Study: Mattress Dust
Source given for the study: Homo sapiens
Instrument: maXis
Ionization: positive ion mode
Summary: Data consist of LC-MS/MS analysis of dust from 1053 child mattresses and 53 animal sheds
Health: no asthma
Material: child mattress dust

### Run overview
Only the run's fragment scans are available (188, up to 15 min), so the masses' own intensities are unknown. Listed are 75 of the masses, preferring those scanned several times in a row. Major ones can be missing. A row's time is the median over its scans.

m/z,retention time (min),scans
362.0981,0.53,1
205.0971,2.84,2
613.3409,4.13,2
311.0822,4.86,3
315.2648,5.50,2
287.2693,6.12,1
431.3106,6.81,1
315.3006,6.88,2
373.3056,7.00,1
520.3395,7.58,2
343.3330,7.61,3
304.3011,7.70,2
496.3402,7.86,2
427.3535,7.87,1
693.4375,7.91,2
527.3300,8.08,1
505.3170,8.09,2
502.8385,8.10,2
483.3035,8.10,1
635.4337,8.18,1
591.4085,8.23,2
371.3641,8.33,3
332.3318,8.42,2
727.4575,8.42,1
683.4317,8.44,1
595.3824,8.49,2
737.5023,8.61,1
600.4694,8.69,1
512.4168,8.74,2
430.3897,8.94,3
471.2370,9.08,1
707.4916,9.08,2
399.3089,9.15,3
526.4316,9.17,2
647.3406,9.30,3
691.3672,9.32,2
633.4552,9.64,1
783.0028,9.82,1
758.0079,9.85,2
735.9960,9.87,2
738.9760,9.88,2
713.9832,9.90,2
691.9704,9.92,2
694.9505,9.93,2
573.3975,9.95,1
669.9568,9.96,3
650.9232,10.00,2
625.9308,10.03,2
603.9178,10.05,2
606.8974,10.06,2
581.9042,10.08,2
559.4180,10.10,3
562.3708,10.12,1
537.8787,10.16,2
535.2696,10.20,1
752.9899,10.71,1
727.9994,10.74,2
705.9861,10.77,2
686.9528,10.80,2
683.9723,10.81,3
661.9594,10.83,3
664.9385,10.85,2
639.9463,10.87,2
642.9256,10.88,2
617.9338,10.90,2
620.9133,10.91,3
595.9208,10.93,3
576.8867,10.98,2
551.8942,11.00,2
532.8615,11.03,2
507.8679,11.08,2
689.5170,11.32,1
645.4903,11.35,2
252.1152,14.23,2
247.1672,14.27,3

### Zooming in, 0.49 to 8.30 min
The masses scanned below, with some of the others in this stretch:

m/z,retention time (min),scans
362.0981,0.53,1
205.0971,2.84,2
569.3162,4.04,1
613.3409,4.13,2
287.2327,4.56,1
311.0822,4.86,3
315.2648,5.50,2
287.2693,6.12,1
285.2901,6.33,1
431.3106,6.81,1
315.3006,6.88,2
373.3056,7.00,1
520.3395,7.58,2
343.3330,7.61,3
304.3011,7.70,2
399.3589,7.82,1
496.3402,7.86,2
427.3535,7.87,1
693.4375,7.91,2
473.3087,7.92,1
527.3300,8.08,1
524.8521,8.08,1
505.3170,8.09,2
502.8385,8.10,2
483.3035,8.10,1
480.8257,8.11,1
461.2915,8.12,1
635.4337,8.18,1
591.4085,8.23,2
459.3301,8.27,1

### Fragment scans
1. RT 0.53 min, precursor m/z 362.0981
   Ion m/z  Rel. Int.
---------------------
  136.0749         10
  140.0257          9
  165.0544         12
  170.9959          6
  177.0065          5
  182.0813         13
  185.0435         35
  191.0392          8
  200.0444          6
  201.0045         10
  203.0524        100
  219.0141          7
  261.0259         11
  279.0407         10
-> Formula candidates: C12H22NNaO8P+ 0.15. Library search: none.

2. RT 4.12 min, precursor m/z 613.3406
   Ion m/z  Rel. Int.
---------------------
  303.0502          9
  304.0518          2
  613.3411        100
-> Composition C26H54NaO14+; not identified further. This ion alone may not settle the call.

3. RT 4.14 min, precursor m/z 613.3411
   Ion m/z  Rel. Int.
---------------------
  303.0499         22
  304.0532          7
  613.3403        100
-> Composition C26H54NaO14+; not identified further. This ion alone may not settle the call.

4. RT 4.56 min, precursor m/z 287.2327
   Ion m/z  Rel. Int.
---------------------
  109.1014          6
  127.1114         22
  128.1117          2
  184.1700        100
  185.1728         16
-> Likely carboxymethyl-dimethyl-[3-(octanoylamino)propyl]azanium, CCCCCCCC(=O)NCCC[N+](C)(C)CC(=O)[O-] (C15H30N2O3, [M+H]+). Estimated probability 0.82.
Candidates for C15H30N2O3 [M+H]+, with the chance of each:
- carboxymethyl-dimethyl-[3-(octanoylamino)propyl]azanium, CCCCCCCC(=O)NCCC[N+](C)(C)CC(=O)[O-]: 0.82
- other: 0.18
Peak assignments:
- 184.1700: C11H22NO+ from *CCCNC(=O)CCCCCCC
- 127.1114: C8H15O+ from *C(=O)CCCCCCC
- 109.1014: C8H13+

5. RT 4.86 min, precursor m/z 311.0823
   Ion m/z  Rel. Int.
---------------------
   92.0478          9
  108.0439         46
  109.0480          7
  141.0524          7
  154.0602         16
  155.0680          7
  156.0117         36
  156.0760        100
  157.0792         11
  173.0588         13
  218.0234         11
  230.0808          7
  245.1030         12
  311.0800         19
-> Likely Sulfadimethoxine, COc1cc(NS(=O)(=O)c2ccc(N)cc2)nc(OC)n1 (C12H14N4O4S, [M+H]+). Estimated probability 0.78. Likely class: Benzene and substituted derivatives.
Candidates for C12H14N4O4S [M+H]+, with the chance of each:
- Sulfadimethoxine, COc1cc(NS(=O)(=O)c2ccc(N)cc2)nc(OC)n1: 0.78
- sulphamoprine, COc1cc(OC)nc(NS(=O)(=O)c2ccc(N)cc2)n1: 0.09
- Sulfadoxine, COc1ncnc(NS(=O)(=O)c2ccc(N)cc2)c1OC: 0.05
- other: 0.08
Peak assignments:
- 311.0800: C12H15N4O4S+ (precursor)
- 245.1030: C12H13N4O2+ loss of H2O2S
- 218.0234: C6H8N3O4S+ from *S(=O)(=O)Nc1cc(OC)nc(OC)n1
- 156.0760: C6H10N3O2+ from *Nc1cc(OC)nc(OC)n1
- 156.0117: C6H6NO2S+ from *S(=O)(=O)c1ccc(N)cc1
- 154.0602: C6H8N3O2+ from *Nc1cc(OC)nc(OC)n1
- 108.0439: C6H6NO+
- 92.0478: C6H6N+ from *c1ccc(N)cc1

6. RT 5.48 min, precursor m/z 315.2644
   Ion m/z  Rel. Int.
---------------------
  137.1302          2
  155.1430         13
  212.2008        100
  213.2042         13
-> [M+H]+ of C17H34N2O3; best candidate, uncertain: 2-[3-(decanoylamino)propyl-dimethylazaniumyl]acetate, CCCCCCCCCC(=O)NCCC[N+](C)(C)CC(=O)[O-]. Estimated probability 0.54.
Candidates for C17H34N2O3 [M+H]+, with the chance of each:
- 2-[3-(decanoylamino)propyl-dimethylazaniumyl]acetate, CCCCCCCCCC(=O)NCCC[N+](C)(C)CC(=O)[O-]: 0.54
- other: 0.46
Peak assignments:
- 212.2008: C13H26NO+
- 155.1430: C10H19O+

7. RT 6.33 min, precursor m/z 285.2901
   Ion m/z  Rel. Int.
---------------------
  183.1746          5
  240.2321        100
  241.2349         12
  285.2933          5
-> [M+H]+ of C17H36N2O; probably N-[3-(Dimethylamino)propyl]dodecanamide, CCCCCCCCCCCC(=O)NCCCN(C)C or a near isomer. Estimated probability 0.90. Likely class: Fatty Acyls.
Peak assignments:
- 240.2321: C15H30NO+ loss of C2H7N
- 183.1746: C12H23O+

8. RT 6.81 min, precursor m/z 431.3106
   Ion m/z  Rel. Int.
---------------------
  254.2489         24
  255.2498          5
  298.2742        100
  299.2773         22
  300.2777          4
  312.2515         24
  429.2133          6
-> [M+H]+ of C22H42N2O6; a weak lead is CCCCCCCCCCCCCC(=O)N(CCO)CCN(CC(=O)O)CC(=O)O or something close to it. Estimated probability 0.68. Likely class: Carboxylic acids and derivatives.
Peak assignments:
- 312.2515: C18H34NO3+
- 298.2742: C18H36NO2+
- 254.2489: C16H32NO+

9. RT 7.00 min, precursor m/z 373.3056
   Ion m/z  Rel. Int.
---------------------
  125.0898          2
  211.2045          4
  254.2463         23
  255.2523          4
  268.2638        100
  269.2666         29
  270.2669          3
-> [M+H]+ of C20H40N2O4; probably CCCCCCCCCCCCCC(=O)NCCN(CCO)CC(=O)O or a near isomer. Estimated probability 0.76. Likely class: Carboxylic acids and derivatives. This scan alone may not settle the call.
Peak assignments:
- 268.2638: C17H34NO+
- 254.2463: C16H32NO+

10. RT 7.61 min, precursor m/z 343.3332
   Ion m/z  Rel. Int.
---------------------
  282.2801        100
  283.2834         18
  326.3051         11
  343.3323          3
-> C20H43N2O2+; most likely C20H42N2O2 as [M+H]+. No structure assigned. Estimated probability 0.99.
Peak assignments:
- 343.3323: C20H43N2O2+ (precursor)
- 326.3051: C20H40NO2+ loss of NH3
- 282.2801: C18H36NO+ loss of C2H7NO

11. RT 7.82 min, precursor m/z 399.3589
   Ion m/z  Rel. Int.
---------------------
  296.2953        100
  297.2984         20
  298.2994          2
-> [M+H]+ of C23H46N2O3; probably pendecamaine, CCCCCCCCCCCCCCCC(=O)NCCC[N+](C)(C)CC(=O)[O-] or a near isomer. Estimated probability 0.80. Likely class: Carboxylic acids and derivatives.
Peak assignments:
- 296.2953: C19H38NO+

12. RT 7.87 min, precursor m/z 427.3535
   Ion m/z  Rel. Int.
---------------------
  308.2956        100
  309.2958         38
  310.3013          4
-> [M+H]+ of C24H46N2O4; a weak lead is CCCCCCCCC=CCCCCCCCC(=O)NCCN(CCO)CC(=O)O or something close to it. Estimated probability 0.68. Likely class: Carboxylic acids and derivatives.
Peak assignments:
- 308.2956: C20H38NO+

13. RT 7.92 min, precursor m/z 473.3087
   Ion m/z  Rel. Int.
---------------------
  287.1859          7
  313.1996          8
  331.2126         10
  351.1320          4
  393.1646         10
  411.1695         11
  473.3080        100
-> Tentative composition C23H46NaO8+. This scan alone may not settle the call.

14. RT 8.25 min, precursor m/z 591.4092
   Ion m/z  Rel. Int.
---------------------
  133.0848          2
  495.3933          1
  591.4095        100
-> Tentative composition C31H59O10+. This ion alone may not settle the call. Estimated probability 0.67.
Peak assignments:
- 591.4095: C31H59O10+ (precursor)
- 495.3933: C26H55O8+ loss of C5H4O2

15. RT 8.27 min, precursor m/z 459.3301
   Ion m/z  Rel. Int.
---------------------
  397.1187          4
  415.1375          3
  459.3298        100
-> Tentative composition C25H47O7+. This ion alone may not settle the call.

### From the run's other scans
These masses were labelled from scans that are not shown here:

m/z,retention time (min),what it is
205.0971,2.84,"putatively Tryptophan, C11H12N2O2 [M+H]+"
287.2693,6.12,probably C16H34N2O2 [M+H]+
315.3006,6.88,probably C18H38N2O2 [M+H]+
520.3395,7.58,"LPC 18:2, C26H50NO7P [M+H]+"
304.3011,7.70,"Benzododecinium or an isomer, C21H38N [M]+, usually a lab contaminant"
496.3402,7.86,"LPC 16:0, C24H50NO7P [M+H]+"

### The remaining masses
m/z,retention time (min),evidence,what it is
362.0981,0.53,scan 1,unknown
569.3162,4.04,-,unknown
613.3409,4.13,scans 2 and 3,probably C26H54NaO14+
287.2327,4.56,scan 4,"likely carboxymethyl-dimethyl-[3-(octanoylamino)propyl]azanium, C15H30N2O3 [M+H]+, usually a lab contaminant"
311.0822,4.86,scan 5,"likely Sulfadimethoxine, C12H14N4O4S [M+H]+, often an added standard"
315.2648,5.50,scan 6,"tentatively 2-[3-(decanoylamino)propyl-dimethylazaniumyl]acetate, C17H34N2O3 [M+H]+, usually a lab contaminant"
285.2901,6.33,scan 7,"likely N-[3-(Dimethylamino)propyl]dodecanamide or an isomer, C17H36N2O [M+H]+, usually a lab contaminant"
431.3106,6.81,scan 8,"tentatively CCCCCCCCCCCCCC(=O)N(CCO)CCN(CC(=O)O)CC(=O)O or an isomer, C22H42N2O6 [M+H]+, usually a lab contaminant"
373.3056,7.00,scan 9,"likely CCCCCCCCCCCCCC(=O)NCCN(CCO)CC(=O)O or an isomer, C20H40N2O4 [M+H]+, usually a lab contaminant"
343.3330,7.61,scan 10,probably C20H42N2O2 [M+H]+
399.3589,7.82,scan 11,"likely pendecamaine or an isomer, C23H46N2O3 [M+H]+, usually a lab contaminant"
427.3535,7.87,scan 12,"tentatively CCCCCCCCC=CCCCCCCCC(=O)NCCN(CCO)CC(=O)O or an isomer, C24H46N2O4 [M+H]+, usually a lab contaminant"
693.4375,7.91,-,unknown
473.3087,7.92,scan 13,tentatively C23H46NaO8+
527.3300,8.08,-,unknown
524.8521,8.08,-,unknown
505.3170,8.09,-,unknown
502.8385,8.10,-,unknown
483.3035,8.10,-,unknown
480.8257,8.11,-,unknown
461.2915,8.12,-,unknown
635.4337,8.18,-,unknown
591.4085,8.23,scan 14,tentatively C31H59O10+
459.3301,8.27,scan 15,tentatively C25H47O7+